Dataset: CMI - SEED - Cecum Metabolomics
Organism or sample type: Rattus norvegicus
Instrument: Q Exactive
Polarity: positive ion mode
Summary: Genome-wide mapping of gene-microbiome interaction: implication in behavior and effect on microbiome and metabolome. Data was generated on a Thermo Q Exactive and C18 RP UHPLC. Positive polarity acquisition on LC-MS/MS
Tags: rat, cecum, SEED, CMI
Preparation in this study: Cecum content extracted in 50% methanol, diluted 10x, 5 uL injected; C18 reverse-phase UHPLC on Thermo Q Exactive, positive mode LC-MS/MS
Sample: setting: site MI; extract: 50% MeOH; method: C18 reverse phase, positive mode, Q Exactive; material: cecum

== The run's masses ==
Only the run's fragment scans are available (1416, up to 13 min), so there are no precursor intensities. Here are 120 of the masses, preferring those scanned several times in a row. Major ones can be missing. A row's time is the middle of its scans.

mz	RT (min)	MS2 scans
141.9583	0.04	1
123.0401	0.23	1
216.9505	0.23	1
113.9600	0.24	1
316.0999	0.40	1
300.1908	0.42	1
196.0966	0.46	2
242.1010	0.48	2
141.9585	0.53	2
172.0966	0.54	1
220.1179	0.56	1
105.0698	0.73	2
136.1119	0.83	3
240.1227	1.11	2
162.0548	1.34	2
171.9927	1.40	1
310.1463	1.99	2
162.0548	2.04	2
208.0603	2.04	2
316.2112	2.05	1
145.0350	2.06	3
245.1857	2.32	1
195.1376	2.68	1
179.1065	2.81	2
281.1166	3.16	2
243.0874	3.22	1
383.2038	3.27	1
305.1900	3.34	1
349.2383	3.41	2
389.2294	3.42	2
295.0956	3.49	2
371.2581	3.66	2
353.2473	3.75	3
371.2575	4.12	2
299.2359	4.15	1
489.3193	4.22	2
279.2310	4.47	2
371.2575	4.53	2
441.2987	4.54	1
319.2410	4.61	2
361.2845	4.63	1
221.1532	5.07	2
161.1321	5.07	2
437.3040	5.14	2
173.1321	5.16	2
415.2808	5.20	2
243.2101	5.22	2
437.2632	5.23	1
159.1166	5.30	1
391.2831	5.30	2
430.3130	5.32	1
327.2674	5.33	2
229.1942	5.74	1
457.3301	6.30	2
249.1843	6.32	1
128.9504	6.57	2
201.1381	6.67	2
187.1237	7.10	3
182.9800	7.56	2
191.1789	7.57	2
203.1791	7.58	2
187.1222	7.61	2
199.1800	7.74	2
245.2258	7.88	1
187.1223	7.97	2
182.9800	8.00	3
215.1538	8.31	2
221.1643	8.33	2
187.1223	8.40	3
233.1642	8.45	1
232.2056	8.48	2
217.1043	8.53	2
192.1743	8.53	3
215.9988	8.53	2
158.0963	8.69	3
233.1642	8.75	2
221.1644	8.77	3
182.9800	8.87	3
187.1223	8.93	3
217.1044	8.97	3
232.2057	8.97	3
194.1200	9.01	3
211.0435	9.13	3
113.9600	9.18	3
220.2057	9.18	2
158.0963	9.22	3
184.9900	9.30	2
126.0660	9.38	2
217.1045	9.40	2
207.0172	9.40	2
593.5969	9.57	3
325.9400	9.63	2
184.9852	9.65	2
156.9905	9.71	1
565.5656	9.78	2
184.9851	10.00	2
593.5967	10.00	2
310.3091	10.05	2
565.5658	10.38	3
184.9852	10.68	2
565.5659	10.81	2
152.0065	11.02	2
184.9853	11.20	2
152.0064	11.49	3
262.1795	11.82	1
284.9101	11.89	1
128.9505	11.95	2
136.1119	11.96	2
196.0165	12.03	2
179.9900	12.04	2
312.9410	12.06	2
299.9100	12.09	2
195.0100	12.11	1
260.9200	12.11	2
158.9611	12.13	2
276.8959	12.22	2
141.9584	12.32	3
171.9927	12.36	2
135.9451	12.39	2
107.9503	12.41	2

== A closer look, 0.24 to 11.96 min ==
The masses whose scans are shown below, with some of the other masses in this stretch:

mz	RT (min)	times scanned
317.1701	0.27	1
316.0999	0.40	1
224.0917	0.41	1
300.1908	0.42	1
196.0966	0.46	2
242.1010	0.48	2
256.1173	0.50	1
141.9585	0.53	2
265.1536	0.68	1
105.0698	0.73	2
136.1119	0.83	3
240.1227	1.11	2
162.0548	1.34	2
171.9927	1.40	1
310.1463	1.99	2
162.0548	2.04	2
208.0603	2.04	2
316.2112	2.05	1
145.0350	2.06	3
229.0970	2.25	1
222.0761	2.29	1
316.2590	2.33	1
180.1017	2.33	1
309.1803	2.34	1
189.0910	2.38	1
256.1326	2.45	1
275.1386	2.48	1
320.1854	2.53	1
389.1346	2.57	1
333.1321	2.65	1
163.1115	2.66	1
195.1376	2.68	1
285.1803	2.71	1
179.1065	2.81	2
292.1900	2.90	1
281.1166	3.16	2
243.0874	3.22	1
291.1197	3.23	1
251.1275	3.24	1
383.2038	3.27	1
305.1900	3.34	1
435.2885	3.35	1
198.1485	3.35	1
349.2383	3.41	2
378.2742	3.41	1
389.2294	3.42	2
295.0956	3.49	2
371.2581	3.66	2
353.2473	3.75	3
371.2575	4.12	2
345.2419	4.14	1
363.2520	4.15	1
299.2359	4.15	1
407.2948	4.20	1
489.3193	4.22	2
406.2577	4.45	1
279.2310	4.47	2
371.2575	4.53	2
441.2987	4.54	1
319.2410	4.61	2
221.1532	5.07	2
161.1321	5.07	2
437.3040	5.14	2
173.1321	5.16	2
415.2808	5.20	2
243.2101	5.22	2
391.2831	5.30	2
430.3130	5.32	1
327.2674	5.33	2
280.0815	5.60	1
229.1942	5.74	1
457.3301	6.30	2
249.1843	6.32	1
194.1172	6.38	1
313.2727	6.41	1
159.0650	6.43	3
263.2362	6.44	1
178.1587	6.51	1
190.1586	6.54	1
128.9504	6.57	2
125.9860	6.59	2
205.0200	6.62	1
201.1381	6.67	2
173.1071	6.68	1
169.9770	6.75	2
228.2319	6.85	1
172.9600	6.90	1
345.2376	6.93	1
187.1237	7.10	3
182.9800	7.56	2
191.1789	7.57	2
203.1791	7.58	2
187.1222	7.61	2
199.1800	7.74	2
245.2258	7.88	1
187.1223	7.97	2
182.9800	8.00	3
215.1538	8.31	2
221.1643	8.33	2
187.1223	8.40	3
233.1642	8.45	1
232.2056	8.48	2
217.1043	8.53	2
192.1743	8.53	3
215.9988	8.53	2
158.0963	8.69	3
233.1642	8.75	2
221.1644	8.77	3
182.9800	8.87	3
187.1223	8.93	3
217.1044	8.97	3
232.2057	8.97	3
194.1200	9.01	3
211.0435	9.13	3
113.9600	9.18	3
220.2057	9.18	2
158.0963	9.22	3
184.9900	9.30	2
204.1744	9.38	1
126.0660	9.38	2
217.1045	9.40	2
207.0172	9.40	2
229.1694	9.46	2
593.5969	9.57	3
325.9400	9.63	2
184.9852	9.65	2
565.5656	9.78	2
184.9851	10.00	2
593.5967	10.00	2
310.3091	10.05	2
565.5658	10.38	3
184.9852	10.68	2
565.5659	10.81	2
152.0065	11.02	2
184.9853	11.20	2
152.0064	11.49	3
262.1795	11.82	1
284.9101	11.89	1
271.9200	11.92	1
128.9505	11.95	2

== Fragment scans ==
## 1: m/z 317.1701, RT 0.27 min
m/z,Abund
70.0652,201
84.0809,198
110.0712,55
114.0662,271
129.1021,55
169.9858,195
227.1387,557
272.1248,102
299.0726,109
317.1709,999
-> Tentative composition C14H25N2O6+. This ion alone may not settle the call. (p = 0.67).
Fragment ions: 70.0652 C4H8N+; 84.0809 C5H10N+; 129.1021 C6H13N2O+ (loss of C8H12O5); 227.1387 C11H19N2O3+ (loss of C3H6O3); 272.1248 C13H20O6+•; 317.1709 precursor

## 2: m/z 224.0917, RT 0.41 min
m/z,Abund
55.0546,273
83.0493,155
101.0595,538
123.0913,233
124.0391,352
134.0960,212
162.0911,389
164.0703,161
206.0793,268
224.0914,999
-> Tentative composition C11H14NO4+. (p = 0.50).
Fragment ions: 55.0546 C4H7+ (loss of C7H7NO4); 83.0493 C5H7O+ (loss of C6H7NO3); 101.0595 C5H9O2+ (loss of C6H5NO2); 124.0391 C6H6NO2+ (loss of C5H8O2); 134.0960 C9H12N+ (loss of C2H2O4); 162.0911 C10H12NO+ (loss of CH2O3); 164.0703 C9H10NO2+ (loss of C2H4O2); 224.0914 precursor

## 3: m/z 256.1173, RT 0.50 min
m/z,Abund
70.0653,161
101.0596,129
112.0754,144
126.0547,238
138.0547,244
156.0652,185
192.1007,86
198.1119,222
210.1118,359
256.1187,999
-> Tentative composition C12H18NO5+. (p = 0.70). Likely class: Carboxylic acids and derivatives.
Fragment ions: 70.0653 C4H8N+ (loss of C8H10O5); 101.0596 C5H9O2+ (loss of C7H9NO3); 112.0754 C6H10NO+ (loss of C6H8O4); 126.0547 C6H8NO2+ (loss of C6H10O3); 138.0547 C7H8NO2+ (loss of C5H10O3); 156.0652 C7H10NO3+ (loss of C5H8O2); 192.1007 C11H14NO2+ (loss of CH2O2 + H2O); 198.1119 C10H16NO3+ (loss of C2H2O2); 210.1118 C11H16NO3+ (loss of CH2O2); 256.1187 precursor

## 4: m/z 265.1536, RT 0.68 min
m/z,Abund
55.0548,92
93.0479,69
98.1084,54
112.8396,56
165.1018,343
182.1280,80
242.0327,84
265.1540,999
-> The ion is C14H21N2O3+. (p = 0.92).
Fragment ions: 55.0548 C4H7+; 165.1018 C9H13N2O+ (loss of C5H8O2); 265.1540 precursor

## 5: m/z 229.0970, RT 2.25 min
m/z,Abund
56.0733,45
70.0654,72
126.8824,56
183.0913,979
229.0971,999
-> Likely formula C13H12N2O2 ([M+H]+, ion C13H13N2O2+). (p = 0.89).
Fragment ions: 70.0654 C4H8N+ (loss of C9H5NO2); 183.0913 C12H11N2+ (loss of CH2O2); 229.0971 precursor

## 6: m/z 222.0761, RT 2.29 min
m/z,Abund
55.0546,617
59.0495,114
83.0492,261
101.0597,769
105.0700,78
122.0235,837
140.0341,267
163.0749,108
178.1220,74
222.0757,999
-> Level 4: C11H11NO4 | [M+H]+.
Fragment ions: 55.0546 C4H7+ (loss of C7H5NO4); 59.0495 C3H7O+ (loss of C8H5NO3); 83.0492 C5H7O+ (loss of C6H5NO3); 101.0597 C5H9O2+ (loss of C6H3NO2); 105.0700 C8H9+ (loss of C3H3NO4); 122.0235 C6H4NO2+ (loss of C5H8O2); 140.0341 C6H6NO3+ (loss of C5H6O); 163.0749 C10H11O2+ (loss of CHNO2); 222.0757 precursor

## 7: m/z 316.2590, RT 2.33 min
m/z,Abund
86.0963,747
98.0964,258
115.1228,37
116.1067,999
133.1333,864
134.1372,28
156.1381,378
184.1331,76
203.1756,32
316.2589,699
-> Formula only (level 4): C16H33N3O3, [M+H]+.
Fragment ions: 86.0963 C5H12N+; 98.0964 C6H12N+; 116.1067 C6H14NO+; 133.1333 C6H17N2O+ (loss of C10H17NO2); 156.1381 C9H18NO+ (loss of C7H16N2O2); 184.1331 C10H18NO2+ (loss of C6H16N2O); 316.2589 precursor

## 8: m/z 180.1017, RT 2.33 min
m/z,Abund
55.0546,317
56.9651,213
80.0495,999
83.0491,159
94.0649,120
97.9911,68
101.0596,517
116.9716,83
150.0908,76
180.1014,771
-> The ion is C10H14NO2+. (p = 1.00).
Fragment ions: 55.0546 C4H7+ (loss of C6H7NO2); 80.0495 C5H6N+ (loss of C5H8O2); 83.0491 C5H7O+ (loss of C5H7NO); 94.0649 C6H8N+ (loss of C4H6O2); 101.0596 C5H9O2+ (loss of C5H5N); 150.0908 C9H12NO+ (loss of CH2O); 180.1014 precursor
Ranked candidates for C10H14NO2 [M]+: carboxybutylpyridinium, O=C(O)CCCC[n+]1ccccc1: 0.29; something else: 0.71

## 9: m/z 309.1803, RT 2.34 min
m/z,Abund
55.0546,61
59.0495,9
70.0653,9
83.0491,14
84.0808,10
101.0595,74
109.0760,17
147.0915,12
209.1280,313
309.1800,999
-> Tentative composition C16H25N2O4+. (p = 0.58).
Fragment ions: 55.0546 C4H7+; 83.0491 C5H7O+; 101.0595 C5H9O2+; 109.0760 C6H9N2+; 209.1280 C11H17N2O2+ (loss of C5H8O2); 309.1800 precursor

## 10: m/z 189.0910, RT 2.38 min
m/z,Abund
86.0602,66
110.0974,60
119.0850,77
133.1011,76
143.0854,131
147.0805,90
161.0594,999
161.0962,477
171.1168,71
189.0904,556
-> The ion is C12H13O2+. (p = 0.95).
Fragment ions: 119.0850 C9H11+ (loss of C3H2O2); 133.1011 C10H13+ (loss of C2O2); 143.0854 C11H11+ (loss of CH2O2); 147.0805 C10H11O+ (loss of C2H2O); 161.0594 C10H9O2+ (loss of C2H4); 161.0962 C11H13O+ (loss of CO); 189.0904 precursor

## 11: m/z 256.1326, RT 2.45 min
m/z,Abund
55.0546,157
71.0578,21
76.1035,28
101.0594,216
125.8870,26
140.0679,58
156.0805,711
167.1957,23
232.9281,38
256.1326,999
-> Likely formula C16H18NO2 ([M]+, ion C16H18NO2+). (p = 0.95). Likely class: Pyridines and derivatives.
Fragment ions: 55.0546 C4H7+; 101.0594 C5H9O2+ (loss of C11H9N); 156.0805 C11H10N+ (loss of C5H8O2); 256.1326 precursor
Ranked candidates for C16H18NO2 [M]+: O=C(O)CCCC[n+]1ccc(-c2ccccc2)cc1 (in silico): 0.18; O=C(O)CCCC[n+]1cccc(-c2ccccc2)c1 (in silico): 0.03; something else: 0.79

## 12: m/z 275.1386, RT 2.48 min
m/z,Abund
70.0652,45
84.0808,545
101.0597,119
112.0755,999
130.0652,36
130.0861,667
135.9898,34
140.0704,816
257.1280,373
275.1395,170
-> Likely formula C15H18N2O3 ([M+H]+, ion C15H19N2O3+). (p = 0.96).
Fragment ions: 70.0652 C4H8N+; 84.0808 C5H10N+ (loss of C10H9NO3); 101.0597 C5H9O2+ (loss of C10H10N2O); 112.0755 C6H10NO+ (loss of C9H9NO2); 130.0861 C6H12NO2+ (loss of C9H7NO); 140.0704 C7H10NO2+ (loss of C8H9NO); 257.1280 C15H17N2O2+ (loss of H2O); 275.1395 precursor
Ranked candidates for C15H18N2O3 [M+H]+: O=C(O)CCCCNCC(=O)c1c[nH]c2ccccc12 (in silico): 0.10; something else: 0.90

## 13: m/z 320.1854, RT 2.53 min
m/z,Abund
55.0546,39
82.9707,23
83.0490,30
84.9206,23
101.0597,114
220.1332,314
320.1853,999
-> The ion is C18H26NO4+. (p = 0.98).
Fragment ions: 55.0546 C4H7+; 83.0490 C5H7O+; 101.0597 C5H9O2+; 220.1332 C13H18NO2+ (loss of C5H8O2); 320.1853 precursor

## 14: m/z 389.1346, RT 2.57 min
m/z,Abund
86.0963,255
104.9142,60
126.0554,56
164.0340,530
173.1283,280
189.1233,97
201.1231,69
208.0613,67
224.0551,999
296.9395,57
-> Low-mass fragments fit 173.1283 C8H17N2O2+, 126.0554 C6H8NO2+, 86.0963 C5H12N+. Possible markers: 86.0963 (leucine or isoleucine immonium). Ranked ion formulas (unconfirmed): C19H21N2O7+ 0.20; C14H26N2NaO7S+ 0.13.

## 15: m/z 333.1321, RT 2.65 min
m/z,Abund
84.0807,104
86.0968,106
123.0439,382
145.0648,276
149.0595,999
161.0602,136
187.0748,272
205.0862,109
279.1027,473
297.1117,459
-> Mass differences fit 2 H2O to 297.1117, C6H10O4 to 187.0748. Low-mass fragments fit 123.0439 C7H7O2+, 86.0968 C5H12N+, 84.0807 C5H10N+. Ranked ion formulas (unconfirmed): C10H27N2O6P2+ 0.12.

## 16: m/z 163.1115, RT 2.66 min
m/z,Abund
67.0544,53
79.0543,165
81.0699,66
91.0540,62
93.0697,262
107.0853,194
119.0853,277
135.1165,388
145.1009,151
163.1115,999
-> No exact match. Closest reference: 3-(2-methylpropyl)-3a,4,5,6-tetrahydro-2-benzofuran-1(3h)-one, CC(C)CC1OC(=O)C2=CCCCC21 ([M+H-H2O]+ 177.1274), shifted by -14.0157 (-CH2). Ion formula C11H15O+. The scaffold is a hypothesis.
Fragment ions: 67.0544 C5H7+ (loss of C6H8O); 79.0543 C6H7+ (loss of C5H8O); 81.0699 C6H9+ (loss of C5H6O); 91.0540 C7H7+ (loss of C4H8O); 93.0697 C7H9+ (loss of C4H6O); 107.0853 C8H11+ (loss of C3H4O); 119.0853 C9H11+ (loss of C2H4O); 135.1165 C10H15+ (loss of CO); 145.1009 C11H13+ (loss of H2O); 163.1115 precursor

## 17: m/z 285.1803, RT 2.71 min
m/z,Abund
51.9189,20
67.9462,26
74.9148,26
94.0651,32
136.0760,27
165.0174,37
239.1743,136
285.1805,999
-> Likely formula C14H24N2O4 ([M+H]+, ion C14H25N2O4+). (p = 0.94). Likely class: Carboxylic acids and derivatives.
Fragment ions: 94.0651 C6H8N+ (loss of C8H17NO4); 136.0760 C8H10NO+ (loss of C6H15NO3); 239.1743 C13H23N2O2+ (loss of CH2O2); 285.1805 precursor

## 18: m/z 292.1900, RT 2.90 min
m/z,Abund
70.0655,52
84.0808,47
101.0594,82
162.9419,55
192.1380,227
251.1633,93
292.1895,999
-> The ion is C17H26NO3+. (p = 0.97).
Fragment ions: 70.0655 C4H8N+; 84.0808 C5H10N+; 101.0594 C5H9O2+ (loss of C12H17NO); 192.1380 C12H18NO+ (loss of C5H8O2); 251.1633 C15H23O3+ (loss of C2H3N); 292.1895 precursor

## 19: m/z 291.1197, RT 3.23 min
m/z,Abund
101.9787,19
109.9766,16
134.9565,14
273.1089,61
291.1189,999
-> The ion is C14H20NaO5+. (p = 0.92).
Fragment ions: 273.1089 C14H18NaO4+ (loss of H2O); 291.1189 precursor

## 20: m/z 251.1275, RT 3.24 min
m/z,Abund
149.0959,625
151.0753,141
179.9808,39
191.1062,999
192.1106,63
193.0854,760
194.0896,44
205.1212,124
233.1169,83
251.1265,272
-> Likely formula C14H18O4 ([M+H]+, ion C14H19O4+). (p = 0.95).
Fragment ions: 149.0959 C10H13O+ (loss of C4H6O3); 151.0753 C9H11O2+ (loss of C5H8O2); 191.1062 C12H15O2+ (loss of C2H4O2); 193.0854 C11H13O3+ (loss of C3H6O); 205.1212 C13H17O2+ (loss of CH2O2); 233.1169 C14H17O3+ (loss of H2O); 251.1265 precursor

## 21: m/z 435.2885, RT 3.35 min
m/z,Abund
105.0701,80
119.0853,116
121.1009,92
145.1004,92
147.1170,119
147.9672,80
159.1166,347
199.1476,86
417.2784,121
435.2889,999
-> Tentative composition C29H39O3+. (p = 0.87).
Fragment ions: 105.0701 C8H9+; 119.0853 C9H11+; 121.1009 C9H13+; 145.1004 C11H13+; 147.1170 C11H15+; 159.1166 C12H15+; 199.1476 C15H19+; 417.2784 C29H37O2+ (loss of H2O); 435.2889 precursor

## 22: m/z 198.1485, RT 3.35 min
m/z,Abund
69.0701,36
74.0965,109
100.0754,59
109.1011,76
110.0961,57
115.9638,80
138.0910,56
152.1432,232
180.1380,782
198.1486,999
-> The ion is C11H20NO2+. (p = 0.99).
Fragment ions: 69.0701 C5H9+ (loss of C6H11NO2); 74.0965 C4H12N+ (loss of C7H8O2); 100.0754 C5H10NO+ (loss of C6H10O); 109.1011 C8H13+ (loss of C3H7NO2); 110.0961 C7H12N+ (loss of C4H8O2); 138.0910 C8H12NO+ (loss of C3H8O); 152.1432 C10H18N+ (loss of CH2O2); 180.1380 C11H18NO+ (loss of H2O); 198.1486 precursor

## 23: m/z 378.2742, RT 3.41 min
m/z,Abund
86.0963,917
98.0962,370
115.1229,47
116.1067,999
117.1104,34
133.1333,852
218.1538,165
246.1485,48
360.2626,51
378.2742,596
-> Likely formula C21H35N3O3 ([M+H]+, ion C21H36N3O3+). (p = 0.98).
Fragment ions: 86.0963 C5H12N+; 98.0962 C6H12N+; 115.1229 C6H15N2+; 116.1067 C6H14NO+; 133.1333 C6H17N2O+; 218.1538 C14H20NO+ (loss of C7H16N2O2); 246.1485 C15H20NO2+ (loss of C6H16N2O); 360.2626 C21H34N3O2+ (loss of H2O); 378.2742 precursor

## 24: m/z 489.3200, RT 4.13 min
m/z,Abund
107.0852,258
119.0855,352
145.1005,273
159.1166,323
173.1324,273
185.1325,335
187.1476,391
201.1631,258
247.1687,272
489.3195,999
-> The ion is C29H45O6+. (p = 0.99).
Fragment ions: 107.0852 C8H11+; 119.0855 C9H11+; 145.1005 C11H13+; 159.1166 C12H15+; 173.1324 C13H17+; 185.1325 C14H17+; 187.1476 C14H19+; 201.1631 C15H21+; 247.1687 C16H23O2+; 489.3195 precursor

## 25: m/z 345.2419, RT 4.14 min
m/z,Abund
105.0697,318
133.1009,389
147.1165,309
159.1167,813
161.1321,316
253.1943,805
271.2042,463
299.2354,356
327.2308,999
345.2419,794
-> Level 3: related to the [M+H-2H2O]+ ion of 1beta,3alpha,7alpha-Trihydroxy-5beta-cholan-24-oic Acid, CC(CCC(=O)O)C1CCC2C3C(O)CC4CC(O)CC(O)C4(C)C3CCC12C, with -C2H4 (-28.0313 Da). Ion formula C22H33O3+. Treat the relationship as a lead only.
Fragment ions: 105.0697 C8H9+; 133.1009 C10H13+; 147.1165 C11H15+ (loss of C11H18O3); 159.1167 C12H15+ (loss of C10H18O3); 161.1321 C12H17+ (loss of C10H16O3); 327.2308 C22H31O2+ (loss of H2O); 345.2419 precursor

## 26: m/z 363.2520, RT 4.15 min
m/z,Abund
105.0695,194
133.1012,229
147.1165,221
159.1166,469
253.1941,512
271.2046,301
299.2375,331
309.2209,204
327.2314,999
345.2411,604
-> Likely formula C22H34O4 ([M+H]+, ion C22H35O4+). (p = 0.84). Likely class: Steroids and steroid derivatives.
Fragment ions: 105.0695 C8H9+; 133.1012 C10H13+; 147.1165 C11H15+; 159.1166 C12H15+; 253.1941 C19H25+; 271.2046 C19H27O+ (loss of C3H8O3); 299.2375 C21H31O+ (loss of CH2O2 + H2O); 309.2209 C22H29O+ (loss of 3 H2O); 327.2314 C22H31O2+ (loss of 2 H2O); 345.2411 C22H33O3+ (loss of H2O)
Ranked candidates: Dinorhyocholic acid, CC(C(=O)O)C1CCC2C3C(O)C(O)C4CC(O)CCC4(C)C3CCC12C as [M+H-H2O]+: 0.12; CC1C(=O)OC2CC3C4CCC5CC(O)C(O)CC5(C)C4CCC3(C)C21 as [M+H]+: 0.09; CC(C(=O)O)C1CCC2C3CCC4CC(O)CCC4(C)C3C(=O)CC12C as [M+H]+: 0.08; Dinoravicholic acid, CC(C(=O)O)C1C(O)CC2C3C(O)CC4CC(O)CCC4(C)C3CCC21C as [M+H-H2O]+: 0.07; something else: 0.64

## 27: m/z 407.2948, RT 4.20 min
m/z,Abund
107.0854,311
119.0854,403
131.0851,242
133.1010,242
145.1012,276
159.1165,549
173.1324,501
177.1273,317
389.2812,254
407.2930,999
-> Ranked ion formulas (unconfirmed): C28H39O2+ 0.88. Under C28H39O2+: peaks explained: 177.1273 C12H17O+, 173.1324 C13H17+, 159.1165 C12H15+, 145.1012 C11H13+, 133.1010 C10H13+, 131.0851 C10H11+, 119.0854 C9H11+, 107.0854 C8H11+. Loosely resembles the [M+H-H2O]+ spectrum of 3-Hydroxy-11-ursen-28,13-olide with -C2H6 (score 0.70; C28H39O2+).

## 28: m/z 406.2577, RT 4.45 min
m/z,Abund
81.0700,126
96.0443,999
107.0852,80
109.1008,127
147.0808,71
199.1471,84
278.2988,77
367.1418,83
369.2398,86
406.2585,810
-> The ion is C23H36NO5+. A better scan would help confirm this. (p = 0.96).
Fragment ions: 81.0700 C6H9+; 96.0443 C5H6NO+; 107.0852 C8H11+; 109.1008 C8H13+; 147.0808 C10H11O+; 199.1471 C15H19+; 406.2585 precursor

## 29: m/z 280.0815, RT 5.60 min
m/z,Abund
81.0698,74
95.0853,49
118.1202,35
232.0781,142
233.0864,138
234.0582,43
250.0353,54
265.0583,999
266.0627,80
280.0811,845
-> Ranked ion formulas (unconfirmed): C13H14NO6+ 0.71; C14H18NOS2+ 0.28. If right, neutral C13H13NO6, [M+H]+. Under C13H14NO6+: peaks explained: 250.0353 C11H8NO6+, 95.0853 C7H11+, 81.0698 C6H9+.

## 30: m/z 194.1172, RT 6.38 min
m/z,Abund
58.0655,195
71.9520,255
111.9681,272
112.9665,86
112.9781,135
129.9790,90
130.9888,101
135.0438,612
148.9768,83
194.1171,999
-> Likely formula C11H16NO2 ([M]+, ion C11H16NO2+).

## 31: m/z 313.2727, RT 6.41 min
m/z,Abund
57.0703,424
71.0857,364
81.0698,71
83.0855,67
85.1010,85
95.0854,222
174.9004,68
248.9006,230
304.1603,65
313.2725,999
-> Likely the lipid MG 16:0 (C19H38O4, [M+H-H2O]+). (p = 0.76).
Fragment ions: 57.0703 C4H9+; 71.0857 C5H11+; 81.0698 C6H9+; 83.0855 C6H11+; 85.1010 C6H13+; 95.0854 C7H11+; 313.2725 precursor

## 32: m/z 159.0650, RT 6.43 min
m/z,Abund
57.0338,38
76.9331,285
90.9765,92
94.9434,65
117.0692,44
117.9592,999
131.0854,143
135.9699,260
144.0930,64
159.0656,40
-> Reads as inorganic or metal-containing ion. A better scan would help confirm this. (p = 0.78)

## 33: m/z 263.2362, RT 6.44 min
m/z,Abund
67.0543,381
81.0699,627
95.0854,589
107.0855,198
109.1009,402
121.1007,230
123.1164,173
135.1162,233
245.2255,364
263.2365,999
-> The ion is C18H31O+. (p = 1.00). Likely class: Fatty Acyls.
Fragment ions: 67.0543 C5H7+ (loss of C13H24O); 81.0699 C6H9+ (loss of C12H22O); 95.0854 C7H11+ (loss of C11H20O); 107.0855 C8H11+ (loss of C10H20O); 109.1009 C8H13+ (loss of C10H18O); 121.1007 C9H13+ (loss of C9H18O); 123.1164 C9H15+ (loss of C9H16O); 135.1162 C10H15+ (loss of C8H16O); 245.2255 C18H29+ (loss of H2O); 263.2365 precursor

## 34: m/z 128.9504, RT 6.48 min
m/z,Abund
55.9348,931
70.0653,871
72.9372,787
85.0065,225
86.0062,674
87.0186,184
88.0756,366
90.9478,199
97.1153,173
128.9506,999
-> Probably not a sample metabolite as such: iron adduct ion, FeC2H3NO2+. A better scan would help confirm this. (p = 0.95)

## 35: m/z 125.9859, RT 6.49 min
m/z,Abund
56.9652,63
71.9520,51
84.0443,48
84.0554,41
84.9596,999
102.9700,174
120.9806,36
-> Probably not a sample metabolite as such: calcium adduct ion, CaC3H4NO2+. (p = 0.65)

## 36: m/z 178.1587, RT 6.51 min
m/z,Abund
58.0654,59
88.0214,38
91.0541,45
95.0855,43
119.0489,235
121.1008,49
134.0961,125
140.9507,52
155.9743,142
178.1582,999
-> Tentative composition C12H20N+.

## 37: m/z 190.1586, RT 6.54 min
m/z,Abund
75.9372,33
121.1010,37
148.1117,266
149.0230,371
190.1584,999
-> Tentative composition C13H20N+.

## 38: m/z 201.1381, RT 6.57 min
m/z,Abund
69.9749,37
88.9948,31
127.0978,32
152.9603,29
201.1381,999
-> The ion is C13H17N2+. A better scan would help confirm this.

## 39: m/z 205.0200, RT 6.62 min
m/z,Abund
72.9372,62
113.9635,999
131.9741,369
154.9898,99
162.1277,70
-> Reads as inorganic or metal-containing ion. (p = 0.80)

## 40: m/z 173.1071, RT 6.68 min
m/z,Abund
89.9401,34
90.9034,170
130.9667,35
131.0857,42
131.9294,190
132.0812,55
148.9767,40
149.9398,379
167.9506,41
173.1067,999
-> Reads as inorganic or metal-containing ion. (p = 0.80)

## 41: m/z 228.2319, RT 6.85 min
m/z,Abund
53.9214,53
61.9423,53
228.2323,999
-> The ion is C14H30NO+. A better scan would help confirm this.

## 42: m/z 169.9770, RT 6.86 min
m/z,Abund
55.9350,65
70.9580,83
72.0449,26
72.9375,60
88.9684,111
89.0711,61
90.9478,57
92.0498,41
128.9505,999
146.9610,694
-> Reads as inorganic or metal-containing ion. (p = 0.80)

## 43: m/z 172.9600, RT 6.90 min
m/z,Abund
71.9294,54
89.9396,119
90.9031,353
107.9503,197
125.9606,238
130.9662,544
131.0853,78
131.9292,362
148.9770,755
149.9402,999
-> Reads as inorganic or metal-containing ion. (p = 0.80)

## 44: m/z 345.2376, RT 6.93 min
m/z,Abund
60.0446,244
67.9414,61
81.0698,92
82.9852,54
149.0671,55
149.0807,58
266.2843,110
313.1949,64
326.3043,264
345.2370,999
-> Tentative composition C17H33N2O5+. A better scan would help confirm this.

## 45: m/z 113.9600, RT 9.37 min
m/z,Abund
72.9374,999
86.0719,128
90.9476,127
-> Reads as inorganic or metal-containing ion. A better scan would help confirm this. (p = 0.77)

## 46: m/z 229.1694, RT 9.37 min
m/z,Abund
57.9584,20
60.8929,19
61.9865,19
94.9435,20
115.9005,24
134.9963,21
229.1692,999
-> Tentative composition C15H21N2+. A better scan would help confirm this.

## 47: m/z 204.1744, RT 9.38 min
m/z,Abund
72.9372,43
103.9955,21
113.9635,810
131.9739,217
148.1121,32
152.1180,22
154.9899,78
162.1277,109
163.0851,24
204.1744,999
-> Tentative composition C14H22N+. A better scan would help confirm this.

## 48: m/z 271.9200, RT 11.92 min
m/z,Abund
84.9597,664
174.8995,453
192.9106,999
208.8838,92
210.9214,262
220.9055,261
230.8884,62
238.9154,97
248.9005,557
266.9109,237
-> Reads as inorganic or metal-containing ion. (p = 0.80)

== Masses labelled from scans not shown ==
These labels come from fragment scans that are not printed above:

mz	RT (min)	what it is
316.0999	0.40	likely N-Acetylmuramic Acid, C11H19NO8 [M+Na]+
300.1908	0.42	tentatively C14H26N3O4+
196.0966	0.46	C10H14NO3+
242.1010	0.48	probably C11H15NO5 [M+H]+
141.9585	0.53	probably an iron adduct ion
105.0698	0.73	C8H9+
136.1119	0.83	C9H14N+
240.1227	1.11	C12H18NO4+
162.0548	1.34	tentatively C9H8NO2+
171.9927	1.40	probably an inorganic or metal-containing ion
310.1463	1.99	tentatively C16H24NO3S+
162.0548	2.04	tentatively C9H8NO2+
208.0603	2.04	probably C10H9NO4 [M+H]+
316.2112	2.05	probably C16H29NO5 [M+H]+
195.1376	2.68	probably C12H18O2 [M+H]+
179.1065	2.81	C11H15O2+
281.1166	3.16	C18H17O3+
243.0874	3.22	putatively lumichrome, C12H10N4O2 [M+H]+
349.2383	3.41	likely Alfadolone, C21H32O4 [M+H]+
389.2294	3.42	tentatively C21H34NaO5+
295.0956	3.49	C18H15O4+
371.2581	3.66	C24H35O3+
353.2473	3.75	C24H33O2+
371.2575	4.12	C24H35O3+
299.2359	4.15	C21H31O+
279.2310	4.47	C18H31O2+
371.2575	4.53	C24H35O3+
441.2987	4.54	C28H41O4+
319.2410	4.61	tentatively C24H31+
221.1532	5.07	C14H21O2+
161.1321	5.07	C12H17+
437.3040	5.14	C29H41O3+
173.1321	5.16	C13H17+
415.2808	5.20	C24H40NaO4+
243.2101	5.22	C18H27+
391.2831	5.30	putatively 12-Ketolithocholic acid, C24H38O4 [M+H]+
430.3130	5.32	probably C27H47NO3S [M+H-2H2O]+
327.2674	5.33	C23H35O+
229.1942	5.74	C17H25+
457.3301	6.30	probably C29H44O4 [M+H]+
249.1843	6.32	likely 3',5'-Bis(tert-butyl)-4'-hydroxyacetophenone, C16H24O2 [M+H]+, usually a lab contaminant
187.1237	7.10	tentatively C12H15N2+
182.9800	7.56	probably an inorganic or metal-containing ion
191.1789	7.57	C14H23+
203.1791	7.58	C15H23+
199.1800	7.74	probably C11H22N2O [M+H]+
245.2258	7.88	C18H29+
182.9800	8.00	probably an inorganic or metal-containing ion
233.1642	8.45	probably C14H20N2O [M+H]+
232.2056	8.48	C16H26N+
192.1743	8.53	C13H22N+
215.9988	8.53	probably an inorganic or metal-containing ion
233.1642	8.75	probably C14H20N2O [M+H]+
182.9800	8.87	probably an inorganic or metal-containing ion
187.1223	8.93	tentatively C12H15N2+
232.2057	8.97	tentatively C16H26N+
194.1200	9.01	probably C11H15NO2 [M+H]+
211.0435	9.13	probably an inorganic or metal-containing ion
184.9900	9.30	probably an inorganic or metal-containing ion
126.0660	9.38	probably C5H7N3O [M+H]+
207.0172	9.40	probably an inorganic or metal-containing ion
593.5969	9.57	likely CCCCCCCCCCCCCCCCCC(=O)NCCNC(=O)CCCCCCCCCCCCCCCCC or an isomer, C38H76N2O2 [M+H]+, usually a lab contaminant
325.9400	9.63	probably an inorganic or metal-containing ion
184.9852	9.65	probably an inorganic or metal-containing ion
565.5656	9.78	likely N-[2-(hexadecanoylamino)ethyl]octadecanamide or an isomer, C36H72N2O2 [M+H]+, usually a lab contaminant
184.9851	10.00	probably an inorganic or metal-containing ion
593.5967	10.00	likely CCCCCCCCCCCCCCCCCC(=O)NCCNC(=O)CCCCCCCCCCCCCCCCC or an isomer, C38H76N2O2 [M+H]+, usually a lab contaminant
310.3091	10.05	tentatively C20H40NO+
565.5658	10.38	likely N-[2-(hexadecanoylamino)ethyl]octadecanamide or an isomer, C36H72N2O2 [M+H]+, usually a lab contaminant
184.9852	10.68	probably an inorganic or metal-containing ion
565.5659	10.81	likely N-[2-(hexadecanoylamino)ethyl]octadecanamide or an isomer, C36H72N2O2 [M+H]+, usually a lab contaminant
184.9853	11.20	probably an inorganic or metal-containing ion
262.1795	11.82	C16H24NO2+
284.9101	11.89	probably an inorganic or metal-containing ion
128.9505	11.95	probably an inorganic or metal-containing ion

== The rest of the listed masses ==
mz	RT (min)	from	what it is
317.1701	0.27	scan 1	tentatively C14H25N2O6+
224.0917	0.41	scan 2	tentatively C11H14NO4+
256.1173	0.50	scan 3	tentatively C12H18NO5+
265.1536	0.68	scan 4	C14H21N2O3+
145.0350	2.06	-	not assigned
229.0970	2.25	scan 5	probably C13H12N2O2 [M+H]+
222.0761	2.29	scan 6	probably C11H11NO4 [M+H]+
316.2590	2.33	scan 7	probably C16H33N3O3 [M+H]+
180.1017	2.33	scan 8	C10H14NO2+
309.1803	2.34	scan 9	tentatively C16H25N2O4+
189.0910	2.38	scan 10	C12H13O2+
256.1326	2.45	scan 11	probably C16H18NO2 [M]+
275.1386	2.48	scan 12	probably C15H18N2O3 [M+H]+
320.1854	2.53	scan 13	C18H26NO4+
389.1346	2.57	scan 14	not assigned
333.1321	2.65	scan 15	not assigned
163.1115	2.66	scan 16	C11H15O+
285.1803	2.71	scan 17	probably C14H24N2O4 [M+H]+
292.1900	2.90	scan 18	C17H26NO3+
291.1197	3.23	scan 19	C14H20NaO5+
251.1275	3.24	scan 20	probably C14H18O4 [M+H]+
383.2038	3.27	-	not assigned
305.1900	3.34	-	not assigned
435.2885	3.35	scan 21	tentatively C29H39O3+
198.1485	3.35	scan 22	C11H20NO2+
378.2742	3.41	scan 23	probably C21H35N3O3 [M+H]+
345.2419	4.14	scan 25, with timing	probably [M+H-H2O]+ of the molecule that gives 363.2520 (C22H34O4)
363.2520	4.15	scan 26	probably C22H34O4 [M+H]+
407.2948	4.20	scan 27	not assigned
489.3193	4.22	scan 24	C29H45O6+
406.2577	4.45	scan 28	probably C23H36NO5+
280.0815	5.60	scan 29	not assigned
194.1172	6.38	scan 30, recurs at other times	probably C11H16NO2 [M]+ (perhaps background, or a peak's tail)
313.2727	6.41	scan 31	likely MG 16:0, C19H38O4 [M+H-H2O]+
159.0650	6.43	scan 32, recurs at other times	probably an inorganic or metal-containing ion (perhaps background, or a peak's tail)
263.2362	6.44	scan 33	C18H31O+
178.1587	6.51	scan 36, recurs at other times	tentatively C12H20N+ (perhaps background, or a peak's tail)
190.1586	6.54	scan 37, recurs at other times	tentatively C13H20N+ (perhaps background, or a peak's tail)
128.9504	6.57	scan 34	probably an iron adduct ion
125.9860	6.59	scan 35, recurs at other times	probably a calcium adduct ion (perhaps background, or a peak's tail)
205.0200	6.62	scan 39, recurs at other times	probably an inorganic or metal-containing ion (perhaps background, or a peak's tail)
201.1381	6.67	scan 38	probably C13H17N2+
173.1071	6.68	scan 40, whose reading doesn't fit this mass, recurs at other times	not assigned (perhaps background, or a peak's tail)
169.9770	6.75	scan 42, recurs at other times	probably an inorganic or metal-containing ion (perhaps background, or a peak's tail)
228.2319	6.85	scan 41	probably C14H30NO+
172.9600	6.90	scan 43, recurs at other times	probably an inorganic or metal-containing ion (perhaps background, or a peak's tail)
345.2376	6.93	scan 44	tentatively C17H33N2O5+
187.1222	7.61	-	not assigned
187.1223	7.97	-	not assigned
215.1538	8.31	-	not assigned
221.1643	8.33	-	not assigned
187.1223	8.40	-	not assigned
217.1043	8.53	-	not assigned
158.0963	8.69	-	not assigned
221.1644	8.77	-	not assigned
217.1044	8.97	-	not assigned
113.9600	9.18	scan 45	probably an inorganic or metal-containing ion
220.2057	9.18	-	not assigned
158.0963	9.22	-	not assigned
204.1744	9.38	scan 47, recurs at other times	tentatively C14H22N+ (perhaps background, or a peak's tail)
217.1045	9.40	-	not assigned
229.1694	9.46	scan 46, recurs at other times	tentatively C15H21N2+ (perhaps background, or a peak's tail)
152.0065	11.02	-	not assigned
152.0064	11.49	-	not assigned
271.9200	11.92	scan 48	probably an inorganic or metal-containing ion

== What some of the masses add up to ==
- At 4.15 min, 2 masses probably come from one molecule, C22H34O4: 363.2520 [M+H]+ and 345.2419 [M+H-H2O]+.